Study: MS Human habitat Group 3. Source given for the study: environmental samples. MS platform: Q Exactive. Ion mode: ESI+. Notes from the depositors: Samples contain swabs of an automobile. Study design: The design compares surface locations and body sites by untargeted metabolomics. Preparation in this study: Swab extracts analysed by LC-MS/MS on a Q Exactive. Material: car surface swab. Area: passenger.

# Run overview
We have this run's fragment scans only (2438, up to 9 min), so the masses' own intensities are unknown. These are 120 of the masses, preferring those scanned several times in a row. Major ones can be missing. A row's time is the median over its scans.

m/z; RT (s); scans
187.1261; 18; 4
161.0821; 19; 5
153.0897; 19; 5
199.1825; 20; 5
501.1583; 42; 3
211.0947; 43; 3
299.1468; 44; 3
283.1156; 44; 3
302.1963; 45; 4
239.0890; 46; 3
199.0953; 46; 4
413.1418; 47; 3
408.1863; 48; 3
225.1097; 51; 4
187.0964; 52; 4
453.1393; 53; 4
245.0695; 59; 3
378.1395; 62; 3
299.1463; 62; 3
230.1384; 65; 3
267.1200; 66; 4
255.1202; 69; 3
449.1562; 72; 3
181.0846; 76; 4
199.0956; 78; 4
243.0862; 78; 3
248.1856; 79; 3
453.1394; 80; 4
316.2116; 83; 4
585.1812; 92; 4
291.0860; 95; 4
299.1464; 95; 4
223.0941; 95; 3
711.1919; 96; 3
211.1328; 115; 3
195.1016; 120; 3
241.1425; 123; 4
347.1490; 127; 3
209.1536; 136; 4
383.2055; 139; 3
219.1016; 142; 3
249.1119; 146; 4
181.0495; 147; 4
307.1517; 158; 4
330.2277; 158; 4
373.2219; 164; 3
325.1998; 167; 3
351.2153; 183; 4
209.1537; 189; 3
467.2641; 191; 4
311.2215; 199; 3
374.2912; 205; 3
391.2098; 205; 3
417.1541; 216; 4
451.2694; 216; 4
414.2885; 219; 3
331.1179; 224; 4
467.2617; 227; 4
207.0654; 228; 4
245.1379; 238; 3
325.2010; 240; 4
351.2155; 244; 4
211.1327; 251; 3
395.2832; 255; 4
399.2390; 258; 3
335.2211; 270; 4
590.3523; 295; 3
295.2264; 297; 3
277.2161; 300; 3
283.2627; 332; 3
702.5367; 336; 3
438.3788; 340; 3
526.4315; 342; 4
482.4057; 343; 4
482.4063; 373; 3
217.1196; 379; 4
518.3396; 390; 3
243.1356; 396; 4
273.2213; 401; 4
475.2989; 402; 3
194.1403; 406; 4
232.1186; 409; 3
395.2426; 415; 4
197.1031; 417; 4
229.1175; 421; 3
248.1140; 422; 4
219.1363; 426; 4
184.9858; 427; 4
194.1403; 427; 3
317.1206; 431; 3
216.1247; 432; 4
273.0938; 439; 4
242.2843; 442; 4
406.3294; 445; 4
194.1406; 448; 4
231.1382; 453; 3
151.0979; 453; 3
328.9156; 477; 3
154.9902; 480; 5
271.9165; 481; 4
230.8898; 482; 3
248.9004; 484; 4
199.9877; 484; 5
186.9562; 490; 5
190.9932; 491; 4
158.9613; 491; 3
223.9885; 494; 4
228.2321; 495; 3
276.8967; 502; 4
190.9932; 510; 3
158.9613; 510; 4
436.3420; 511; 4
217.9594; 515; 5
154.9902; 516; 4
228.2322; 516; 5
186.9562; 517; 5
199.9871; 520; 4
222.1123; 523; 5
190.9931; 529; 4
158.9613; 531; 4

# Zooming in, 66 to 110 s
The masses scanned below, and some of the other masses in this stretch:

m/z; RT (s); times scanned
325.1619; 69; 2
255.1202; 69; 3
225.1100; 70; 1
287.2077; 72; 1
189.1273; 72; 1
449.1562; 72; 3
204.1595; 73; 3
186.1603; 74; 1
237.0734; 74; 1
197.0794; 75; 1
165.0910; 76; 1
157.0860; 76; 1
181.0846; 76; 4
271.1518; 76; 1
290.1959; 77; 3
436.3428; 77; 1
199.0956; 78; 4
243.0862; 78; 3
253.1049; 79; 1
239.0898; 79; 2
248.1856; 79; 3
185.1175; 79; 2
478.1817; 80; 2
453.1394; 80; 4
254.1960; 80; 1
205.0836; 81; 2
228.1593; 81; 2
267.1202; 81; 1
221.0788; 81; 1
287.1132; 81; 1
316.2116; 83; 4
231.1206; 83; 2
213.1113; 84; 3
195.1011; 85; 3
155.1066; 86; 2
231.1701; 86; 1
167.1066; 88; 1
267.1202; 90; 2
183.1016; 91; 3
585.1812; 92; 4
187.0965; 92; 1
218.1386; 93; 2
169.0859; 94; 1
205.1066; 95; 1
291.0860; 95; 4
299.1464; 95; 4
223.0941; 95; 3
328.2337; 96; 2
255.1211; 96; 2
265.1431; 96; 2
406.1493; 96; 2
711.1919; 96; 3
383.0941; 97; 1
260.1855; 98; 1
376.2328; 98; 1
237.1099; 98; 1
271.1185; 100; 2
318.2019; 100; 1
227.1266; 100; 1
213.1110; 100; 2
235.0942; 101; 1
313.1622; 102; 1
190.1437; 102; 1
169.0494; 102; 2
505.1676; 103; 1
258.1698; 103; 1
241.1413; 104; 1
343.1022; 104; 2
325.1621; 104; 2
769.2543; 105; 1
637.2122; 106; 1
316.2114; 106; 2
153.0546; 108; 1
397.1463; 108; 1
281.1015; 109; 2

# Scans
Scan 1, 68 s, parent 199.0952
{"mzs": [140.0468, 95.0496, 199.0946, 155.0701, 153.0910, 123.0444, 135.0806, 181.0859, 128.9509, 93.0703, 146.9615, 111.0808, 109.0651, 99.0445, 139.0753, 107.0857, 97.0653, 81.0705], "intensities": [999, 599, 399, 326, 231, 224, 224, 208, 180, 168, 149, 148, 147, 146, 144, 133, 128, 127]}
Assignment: Losses from the precursor: H2O to 181.0859, CH2O2 to 153.0910, C2H4O2 to 139.0753. Small ions: 123.0444 C7H7O2+, 111.0808 C7H11O+, 109.0651 C7H9O+, 107.0857 C8H11+, 99.0445 C5H7O2+, 97.0653 C6H9O+, 95.0496 C6H7O+, 93.0703 C7H9+, 81.0705 C6H9+.

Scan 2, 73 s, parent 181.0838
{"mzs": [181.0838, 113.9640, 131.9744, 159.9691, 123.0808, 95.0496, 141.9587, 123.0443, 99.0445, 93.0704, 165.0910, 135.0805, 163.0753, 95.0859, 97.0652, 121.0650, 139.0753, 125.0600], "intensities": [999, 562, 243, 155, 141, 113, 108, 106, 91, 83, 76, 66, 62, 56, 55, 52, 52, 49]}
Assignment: Ion formula probably C8H14NaO3+. This spectrum alone may not be enough to confirm it.

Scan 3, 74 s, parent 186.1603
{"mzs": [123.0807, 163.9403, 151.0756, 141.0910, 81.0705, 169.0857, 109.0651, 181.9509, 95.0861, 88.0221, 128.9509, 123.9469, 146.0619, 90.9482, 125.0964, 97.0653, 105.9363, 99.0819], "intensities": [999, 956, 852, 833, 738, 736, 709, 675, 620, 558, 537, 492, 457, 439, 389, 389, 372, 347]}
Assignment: Small ions: 97.0653 C6H9O+, 95.0861 C7H11+, 81.0705 C6H9+.

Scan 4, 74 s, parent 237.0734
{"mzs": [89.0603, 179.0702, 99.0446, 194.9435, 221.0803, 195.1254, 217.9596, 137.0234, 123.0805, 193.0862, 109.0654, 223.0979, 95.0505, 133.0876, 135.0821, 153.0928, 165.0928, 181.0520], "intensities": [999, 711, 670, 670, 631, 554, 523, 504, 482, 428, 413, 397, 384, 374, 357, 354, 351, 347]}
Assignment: Ion formula C10H14NaO5+; adduct and structure open. Another ion of the same compound would help confirm this.

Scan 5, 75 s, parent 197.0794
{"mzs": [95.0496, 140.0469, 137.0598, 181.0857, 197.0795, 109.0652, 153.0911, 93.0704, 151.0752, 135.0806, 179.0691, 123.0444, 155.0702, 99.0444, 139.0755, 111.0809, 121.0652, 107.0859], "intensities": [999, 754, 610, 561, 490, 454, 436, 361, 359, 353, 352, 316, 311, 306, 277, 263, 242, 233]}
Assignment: Ion formula probably C8H14NaO4+. This spectrum alone may not be enough to confirm it. (p = 0.70).
Annotated peaks:
  197.0795 C8H14NaO4+ (precursor)
  155.0702 C8H11O3+
  139.0755 C8H11O2+
  137.0598 C8H9O2+
  123.0444 C7H7O2+
  121.0652 C8H9O+
  111.0809 C7H11O+
  109.0652 C7H9O+
  99.0444 C5H7O2+
  95.0496 C6H7O+
  93.0704 C7H9+

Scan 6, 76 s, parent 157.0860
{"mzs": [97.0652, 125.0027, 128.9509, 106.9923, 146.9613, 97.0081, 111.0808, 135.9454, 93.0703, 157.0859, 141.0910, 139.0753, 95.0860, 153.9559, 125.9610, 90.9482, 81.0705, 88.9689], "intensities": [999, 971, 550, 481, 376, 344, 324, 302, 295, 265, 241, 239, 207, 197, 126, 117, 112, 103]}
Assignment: C8H13O3+; most likely C8H12O3 as [M+H]+. No structure assigned. Some main peaks are unassigned, so the spectrum may be mixed.

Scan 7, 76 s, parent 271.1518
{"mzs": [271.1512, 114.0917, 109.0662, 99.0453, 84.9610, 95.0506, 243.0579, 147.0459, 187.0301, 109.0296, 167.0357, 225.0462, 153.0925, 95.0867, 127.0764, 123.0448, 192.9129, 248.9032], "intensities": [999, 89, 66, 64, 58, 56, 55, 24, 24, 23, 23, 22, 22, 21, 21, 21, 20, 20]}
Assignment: Small ions: 114.0917 C6H12NO+.

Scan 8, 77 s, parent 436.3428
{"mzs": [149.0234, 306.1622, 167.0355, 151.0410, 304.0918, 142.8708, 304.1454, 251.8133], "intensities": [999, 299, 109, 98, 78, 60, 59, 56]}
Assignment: Ion formula probably C26H46NO4+. This scan alone may not settle the call. (p = 0.88).
Annotated peaks:
  149.0234 C8H5O3+
Chance of each structure for C26H42O4 [M+NH4]+:
  Dinonyl phthalate, CCCCCCCCCOC(=O)c1ccccc1C(=O)OCCCCCCCCC, p=0.16
  Octyl decyl phthalate, CCCCCCCCCCOC(=O)c1ccccc1C(=O)OCCCCCCCC, p=0.06
  bis(2-ethylheptyl) benzene-1,2-dicarboxylate, CCCCCC(CC)COC(=O)c1ccccc1C(=O)OCC(CC)CCCCC, p=0.03
  2-octadecoxycarbonylbenzoic acid, CCCCCCCCCCCCCCCCCCOC(=O)c1ccccc1C(=O)O, p=0.03
  other, p=0.72

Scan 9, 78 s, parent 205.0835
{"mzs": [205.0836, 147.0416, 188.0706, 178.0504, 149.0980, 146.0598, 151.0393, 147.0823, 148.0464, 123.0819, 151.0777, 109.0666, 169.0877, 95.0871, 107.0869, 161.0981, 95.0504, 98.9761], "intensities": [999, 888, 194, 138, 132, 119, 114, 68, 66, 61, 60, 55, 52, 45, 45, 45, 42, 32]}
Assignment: C10H14NaO3+; most likely C10H14O3 as [M+Na]+. No structure assigned. Another ion of the same compound would help confirm this. (p = 0.76).
Annotated peaks:
  205.0836 C10H14NaO3+ (precursor)
  147.0416 C7H8NaO2+

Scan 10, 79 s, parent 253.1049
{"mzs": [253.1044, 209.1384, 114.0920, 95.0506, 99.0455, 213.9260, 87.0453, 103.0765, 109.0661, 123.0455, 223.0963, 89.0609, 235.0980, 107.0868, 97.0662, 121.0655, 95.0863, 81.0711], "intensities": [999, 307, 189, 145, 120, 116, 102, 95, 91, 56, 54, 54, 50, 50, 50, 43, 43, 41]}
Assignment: Ion formula probably C11H18NaO5+. This scan alone may not settle the call.

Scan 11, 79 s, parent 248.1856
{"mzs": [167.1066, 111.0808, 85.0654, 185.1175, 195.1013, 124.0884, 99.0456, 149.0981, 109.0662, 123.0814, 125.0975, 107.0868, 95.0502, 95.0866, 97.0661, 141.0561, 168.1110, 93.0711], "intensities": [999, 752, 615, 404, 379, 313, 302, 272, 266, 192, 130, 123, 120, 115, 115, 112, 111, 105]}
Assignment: C12H26NO4+; most likely C12H22O4 as [M+NH4]+. No structure assigned. (p = 0.83).
Annotated peaks:
  185.1175 C10H17O3+
  167.1066 C10H15O2+
  111.0808 C7H11O+
  95.0502 C6H7O+
  85.0654 C5H9O+

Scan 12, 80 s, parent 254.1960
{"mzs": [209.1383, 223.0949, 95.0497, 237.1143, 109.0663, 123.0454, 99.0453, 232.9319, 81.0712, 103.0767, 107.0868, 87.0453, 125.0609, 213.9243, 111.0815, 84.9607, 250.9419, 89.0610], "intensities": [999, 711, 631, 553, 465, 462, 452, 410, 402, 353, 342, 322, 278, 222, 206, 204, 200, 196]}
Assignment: Ion formula probably C11H28NO5+. This scan alone may not settle the call.

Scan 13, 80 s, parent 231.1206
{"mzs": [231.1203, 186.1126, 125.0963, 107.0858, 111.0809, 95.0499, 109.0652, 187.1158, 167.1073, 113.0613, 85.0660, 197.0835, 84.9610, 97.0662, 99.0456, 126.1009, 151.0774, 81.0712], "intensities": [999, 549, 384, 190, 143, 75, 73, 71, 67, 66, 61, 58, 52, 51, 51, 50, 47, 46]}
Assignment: Ion formula C9H20NaO5+; adduct and structure open. Another ion of the same compound would help confirm this.

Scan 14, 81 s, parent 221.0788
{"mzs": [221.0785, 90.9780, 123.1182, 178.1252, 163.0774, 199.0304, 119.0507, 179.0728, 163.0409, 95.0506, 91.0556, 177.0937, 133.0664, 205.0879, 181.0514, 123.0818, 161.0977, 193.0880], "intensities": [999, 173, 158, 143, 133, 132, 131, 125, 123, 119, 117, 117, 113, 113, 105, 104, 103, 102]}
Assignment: Ion formula C10H14NaO4+; adduct and structure open. Another ion of the same compound would help confirm this.

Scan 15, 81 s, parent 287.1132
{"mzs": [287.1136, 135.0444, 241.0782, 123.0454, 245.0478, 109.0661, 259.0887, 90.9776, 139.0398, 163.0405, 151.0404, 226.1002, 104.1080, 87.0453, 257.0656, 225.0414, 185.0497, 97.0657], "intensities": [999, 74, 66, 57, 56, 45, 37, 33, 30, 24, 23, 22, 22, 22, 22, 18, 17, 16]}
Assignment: Ion formula probably C13H19O7+. This scan alone may not settle the call.

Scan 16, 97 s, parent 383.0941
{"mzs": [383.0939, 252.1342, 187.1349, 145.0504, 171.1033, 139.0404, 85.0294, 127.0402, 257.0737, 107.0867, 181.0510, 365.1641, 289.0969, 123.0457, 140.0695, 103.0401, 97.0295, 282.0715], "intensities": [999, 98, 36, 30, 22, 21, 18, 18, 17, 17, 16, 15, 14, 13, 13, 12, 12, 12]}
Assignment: Ion formula C15H20NaO10+; adduct and structure open. This scan alone may not settle the call.

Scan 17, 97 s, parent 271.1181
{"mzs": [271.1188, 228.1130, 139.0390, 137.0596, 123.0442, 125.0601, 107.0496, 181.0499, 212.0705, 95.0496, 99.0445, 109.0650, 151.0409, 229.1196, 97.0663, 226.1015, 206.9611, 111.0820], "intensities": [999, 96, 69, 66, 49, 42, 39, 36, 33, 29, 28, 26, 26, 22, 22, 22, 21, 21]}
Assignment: Losses from the precursor: HNCO to 228.1130, C6H10O4 to 125.0601, C6H10O5 to 109.0650. Small ions: 139.0390 C7H7O3+, 125.0601 C7H9O2+, 123.0442 C7H7O2+, 109.0650 C7H9O+, 107.0496 C7H7O+, 99.0445 C5H7O2+, 95.0496 C6H7O+.

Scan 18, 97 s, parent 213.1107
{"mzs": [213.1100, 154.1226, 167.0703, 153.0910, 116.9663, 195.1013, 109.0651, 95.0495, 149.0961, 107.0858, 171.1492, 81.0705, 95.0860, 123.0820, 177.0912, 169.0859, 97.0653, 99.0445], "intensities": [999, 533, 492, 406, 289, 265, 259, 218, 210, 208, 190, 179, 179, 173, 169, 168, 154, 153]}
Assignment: Ion formula probably C9H18NaO4+. This spectrum alone may not be enough to confirm it.

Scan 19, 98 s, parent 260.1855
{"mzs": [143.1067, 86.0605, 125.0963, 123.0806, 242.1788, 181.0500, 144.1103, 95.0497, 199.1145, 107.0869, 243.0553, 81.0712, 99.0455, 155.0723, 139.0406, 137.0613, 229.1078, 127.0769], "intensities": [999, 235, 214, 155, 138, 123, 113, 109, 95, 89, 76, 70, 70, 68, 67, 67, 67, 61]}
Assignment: Ion formula probably C13H26NO4+. This spectrum alone may not be enough to confirm it. (p = 0.66).
Annotated peaks:
  143.1067 C8H15O2+
  95.0497 C6H7O+
  86.0605 C4H8NO+

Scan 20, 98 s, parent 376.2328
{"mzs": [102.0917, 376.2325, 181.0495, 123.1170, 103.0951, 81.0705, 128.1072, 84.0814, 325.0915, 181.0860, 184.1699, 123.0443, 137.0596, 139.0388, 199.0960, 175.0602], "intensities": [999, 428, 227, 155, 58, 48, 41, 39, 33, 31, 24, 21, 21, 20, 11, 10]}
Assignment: Tentative formulas, best first: C18H34NO7+, score 0.87. Assuming C18H34NO7+: peaks explained: 181.0495 C9H9O4+, 123.1170 C9H15+, 81.0705 C6H9+.

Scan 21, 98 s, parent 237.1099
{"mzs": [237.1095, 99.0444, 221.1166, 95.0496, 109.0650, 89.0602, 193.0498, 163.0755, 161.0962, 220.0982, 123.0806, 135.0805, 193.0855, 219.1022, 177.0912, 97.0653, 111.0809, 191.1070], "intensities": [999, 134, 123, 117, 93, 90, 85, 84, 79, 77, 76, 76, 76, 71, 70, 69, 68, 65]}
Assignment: Ion formula probably C11H18NaO4+. This spectrum alone may not be enough to confirm it.

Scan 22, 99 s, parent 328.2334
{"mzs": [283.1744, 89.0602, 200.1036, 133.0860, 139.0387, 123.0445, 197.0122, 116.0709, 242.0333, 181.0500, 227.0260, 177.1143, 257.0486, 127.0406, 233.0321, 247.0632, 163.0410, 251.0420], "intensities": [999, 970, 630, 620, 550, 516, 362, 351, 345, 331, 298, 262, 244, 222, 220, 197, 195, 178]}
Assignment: Ion formula probably C14H34NO7+. (p = 0.87). Class: Organooxygen compounds. This scan alone may not settle the call.
Annotated peaks:
  283.1744 C12H27O7+
  177.1143 C11H15NO+•
  139.0387 C7H7O3+
  123.0445 C7H7O2+
  89.0602 C4H9O2+

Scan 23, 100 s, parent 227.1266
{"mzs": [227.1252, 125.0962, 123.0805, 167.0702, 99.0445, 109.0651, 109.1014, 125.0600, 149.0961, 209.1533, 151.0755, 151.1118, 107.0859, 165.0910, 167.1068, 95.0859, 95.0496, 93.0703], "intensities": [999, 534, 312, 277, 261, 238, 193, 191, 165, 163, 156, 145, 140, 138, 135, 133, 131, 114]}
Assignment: Losses from the precursor: C2H4O2 to 167.1068. Tentative formulas, best first: C12H19O4+, score 0.85. Assuming C12H19O4+: fragment formulas: 167.1068 C10H15O2+, 167.0702 C9H11O3+, 165.0910 C10H13O2+, 151.1118 C10H15O+, 151.0755 C9H11O2+, 125.0600 C7H9O2+, 109.1014 C8H13+, 109.0651 C7H9O+, 107.0859 C8H11+, 99.0445 C5H7O2+, 95.0859 C7H11+, 95.0496 C6H7O+, 93.0703 C7H9+.

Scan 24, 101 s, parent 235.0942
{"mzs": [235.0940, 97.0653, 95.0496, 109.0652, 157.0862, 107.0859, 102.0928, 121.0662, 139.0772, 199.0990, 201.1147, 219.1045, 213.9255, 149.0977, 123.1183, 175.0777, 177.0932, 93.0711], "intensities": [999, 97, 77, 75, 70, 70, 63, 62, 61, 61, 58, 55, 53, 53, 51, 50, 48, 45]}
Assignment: Ion formula C11H16NaO4+; adduct and structure open. Another ion of the same compound would help confirm this.

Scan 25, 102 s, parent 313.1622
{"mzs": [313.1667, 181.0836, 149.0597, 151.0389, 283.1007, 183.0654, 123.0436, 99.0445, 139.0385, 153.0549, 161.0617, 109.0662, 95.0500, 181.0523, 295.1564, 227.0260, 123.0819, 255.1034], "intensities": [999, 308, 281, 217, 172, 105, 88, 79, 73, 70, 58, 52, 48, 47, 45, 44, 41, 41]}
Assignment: Small ions: 99.0445 C5H7O2+.

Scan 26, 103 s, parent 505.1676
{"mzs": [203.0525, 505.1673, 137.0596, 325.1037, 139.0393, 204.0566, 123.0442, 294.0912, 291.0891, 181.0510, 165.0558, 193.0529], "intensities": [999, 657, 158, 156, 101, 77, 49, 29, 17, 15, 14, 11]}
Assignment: Tentatively Hovetrichoside A, COc1cc(C(CO)C(OC2OC(CO)C(O)C(O)C2O)c2ccc(O)c(OC)c2)ccc1O or a related isomer (C23H30O11, [M+Na]+). (p = 0.62). Class: Stilbenes.
Annotated peaks:
  505.1673 C23H30NaO11+ (precursor)
  325.1037 C17H18NaO5+
  203.0525 C6H12NaO6+
  139.0393 C7H7O3+
  137.0596 C8H9O2+
  123.0442 C7H7O2+

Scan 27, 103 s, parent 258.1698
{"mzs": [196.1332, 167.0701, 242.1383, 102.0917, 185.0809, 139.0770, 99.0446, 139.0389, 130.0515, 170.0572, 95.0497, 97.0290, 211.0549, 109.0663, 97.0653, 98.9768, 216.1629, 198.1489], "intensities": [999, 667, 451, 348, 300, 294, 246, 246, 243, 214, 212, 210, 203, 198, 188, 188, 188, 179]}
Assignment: Ion formula probably C13H24NO4+. (p = 0.78).
Annotated peaks:
  242.1383 C12H20NO4+
  198.1489 C11H20NO2+
  196.1332 C11H18NO2+
  185.0809 C9H13O4+
  170.0572 C8H10O4+•
  139.0389 C7H7O3+
  99.0446 C5H7O2+
  97.0653 C6H9O+
  97.0290 C5H5O2+
  95.0497 C6H7O+

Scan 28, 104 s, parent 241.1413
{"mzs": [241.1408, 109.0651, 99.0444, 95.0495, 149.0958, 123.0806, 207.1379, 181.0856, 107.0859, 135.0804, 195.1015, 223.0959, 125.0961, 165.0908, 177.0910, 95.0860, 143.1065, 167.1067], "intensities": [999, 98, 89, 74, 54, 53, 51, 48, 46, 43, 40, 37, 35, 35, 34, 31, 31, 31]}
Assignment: Ion formula probably C11H22NaO4+. Another ion of the same compound would help confirm this. (p = 0.64).
Annotated peaks:
  241.1408 C11H22NaO4+ (precursor)
  167.1067 C10H15O2+
  143.1065 C8H15O2+
  109.0651 C7H9O+
  107.0859 C8H11+
  99.0444 C5H7O2+
  95.0860 C7H11+
  95.0495 C6H7O+

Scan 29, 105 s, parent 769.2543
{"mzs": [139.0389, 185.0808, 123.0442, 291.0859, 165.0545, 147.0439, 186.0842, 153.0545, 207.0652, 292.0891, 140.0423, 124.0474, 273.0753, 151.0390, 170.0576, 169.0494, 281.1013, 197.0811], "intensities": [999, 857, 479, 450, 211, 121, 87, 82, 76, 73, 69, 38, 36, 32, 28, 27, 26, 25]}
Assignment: Ion formula probably C35H45O19+. (p = 0.67).
Annotated peaks:
  291.0859 C15H15O6+
  207.0652 C11H11O4+
  185.0808 C9H13O4+
  165.0545 C9H9O3+
  153.0545 C8H9O3+
  147.0439 C9H7O2+
  139.0389 C7H7O3+
  123.0442 C7H7O2+

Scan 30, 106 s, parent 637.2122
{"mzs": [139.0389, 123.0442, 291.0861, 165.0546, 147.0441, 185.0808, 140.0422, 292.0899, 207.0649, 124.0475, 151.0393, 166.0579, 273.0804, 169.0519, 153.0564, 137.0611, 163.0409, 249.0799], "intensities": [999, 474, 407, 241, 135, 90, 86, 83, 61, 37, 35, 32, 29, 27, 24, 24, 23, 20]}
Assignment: Small ions: 139.0389 C7H7O3+, 123.0442 C7H7O2+.

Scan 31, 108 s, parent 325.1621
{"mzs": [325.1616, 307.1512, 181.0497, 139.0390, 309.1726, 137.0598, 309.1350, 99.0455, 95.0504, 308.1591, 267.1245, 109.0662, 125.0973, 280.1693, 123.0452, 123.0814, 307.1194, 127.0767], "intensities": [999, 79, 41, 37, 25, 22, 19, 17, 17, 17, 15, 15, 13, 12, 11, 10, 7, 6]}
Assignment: C15H26NaO6+; most likely C15H26O6 as [M+Na]+. No structure assigned.

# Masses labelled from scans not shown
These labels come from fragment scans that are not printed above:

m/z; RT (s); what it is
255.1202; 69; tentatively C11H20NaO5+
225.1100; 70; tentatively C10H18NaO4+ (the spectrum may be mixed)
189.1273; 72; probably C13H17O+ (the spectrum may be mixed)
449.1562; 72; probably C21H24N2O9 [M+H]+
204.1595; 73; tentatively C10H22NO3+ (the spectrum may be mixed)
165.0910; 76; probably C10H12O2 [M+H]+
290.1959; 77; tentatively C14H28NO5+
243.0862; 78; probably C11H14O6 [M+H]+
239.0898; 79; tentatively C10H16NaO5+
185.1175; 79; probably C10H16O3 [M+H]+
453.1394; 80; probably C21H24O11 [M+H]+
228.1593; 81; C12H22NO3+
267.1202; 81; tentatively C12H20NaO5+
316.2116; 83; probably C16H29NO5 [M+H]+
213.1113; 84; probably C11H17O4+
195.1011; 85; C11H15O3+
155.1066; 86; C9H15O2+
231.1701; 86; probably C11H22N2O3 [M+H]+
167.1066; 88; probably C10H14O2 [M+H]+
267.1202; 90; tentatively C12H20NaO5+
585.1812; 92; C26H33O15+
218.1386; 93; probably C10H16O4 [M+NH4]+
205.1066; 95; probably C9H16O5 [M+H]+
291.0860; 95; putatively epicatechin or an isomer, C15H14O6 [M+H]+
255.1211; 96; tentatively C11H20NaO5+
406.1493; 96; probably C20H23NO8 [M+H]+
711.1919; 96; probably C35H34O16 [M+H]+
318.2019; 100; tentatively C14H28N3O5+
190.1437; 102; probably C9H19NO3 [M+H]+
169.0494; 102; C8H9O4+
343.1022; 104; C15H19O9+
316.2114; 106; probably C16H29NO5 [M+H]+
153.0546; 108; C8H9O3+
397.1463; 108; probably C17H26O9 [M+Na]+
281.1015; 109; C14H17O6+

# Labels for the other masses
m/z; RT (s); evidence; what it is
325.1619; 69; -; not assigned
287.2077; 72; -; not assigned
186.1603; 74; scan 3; not assigned
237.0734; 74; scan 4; probably C10H14NaO5+
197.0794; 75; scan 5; tentatively C8H14NaO4+
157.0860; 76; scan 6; probably C8H12O3 [M+H]+ (the spectrum may be mixed)
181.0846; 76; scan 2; tentatively C8H14NaO3+
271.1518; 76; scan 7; not assigned
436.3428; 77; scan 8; tentatively C26H46NO4+
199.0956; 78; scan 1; not assigned
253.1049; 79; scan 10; tentatively C11H18NaO5+
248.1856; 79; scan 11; probably C12H22O4 [M+NH4]+
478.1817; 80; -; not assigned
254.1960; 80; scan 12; tentatively C11H28NO5+
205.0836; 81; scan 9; probably C10H14O3 [M+Na]+
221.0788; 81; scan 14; probably C10H14NaO4+
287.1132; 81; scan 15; tentatively C13H19O7+
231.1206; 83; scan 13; probably C9H20NaO5+
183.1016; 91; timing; probably [M+H-H2O]+ of the molecule that gives 218.1386 (C10H16O4)
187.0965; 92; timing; probably [M+H-H2O]+ of the molecule that gives 205.1066 (C9H16O5)
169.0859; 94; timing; probably [M+H-2H2O]+ of the molecule that gives 205.1066 (C9H16O5)
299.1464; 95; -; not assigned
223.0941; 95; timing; probably [M+Na]+ of the molecule that gives 218.1386 (C10H16O4)
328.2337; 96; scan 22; tentatively C14H34NO7+
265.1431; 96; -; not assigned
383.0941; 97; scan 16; probably C15H20NaO10+
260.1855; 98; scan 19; tentatively C13H26NO4+
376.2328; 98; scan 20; not assigned
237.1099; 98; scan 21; tentatively C11H18NaO4+
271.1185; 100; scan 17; not assigned
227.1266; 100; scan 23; not assigned
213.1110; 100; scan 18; tentatively C9H18NaO4+
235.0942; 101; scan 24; probably C11H16NaO4+
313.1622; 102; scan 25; not assigned
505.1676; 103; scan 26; tentatively Hovetrichoside A or an isomer, C23H30O11 [M+Na]+
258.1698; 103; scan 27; tentatively C13H24NO4+
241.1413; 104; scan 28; tentatively C11H22NaO4+
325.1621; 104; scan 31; probably C15H26O6 [M+Na]+
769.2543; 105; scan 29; tentatively C35H45O19+
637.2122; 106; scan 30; not assigned

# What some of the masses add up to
- At 93 s, 3 masses probably come from one molecule, C10H16O4: 218.1386 [M+NH4]+, 223.0941 [M+Na]+ and 183.1016 [M+H-H2O]+.
- At 95 s, 3 masses probably come from one molecule, C9H16O5: 205.1066 [M+H]+, 187.0965 [M+H-H2O]+ and 169.0859 [M+H-2H2O]+.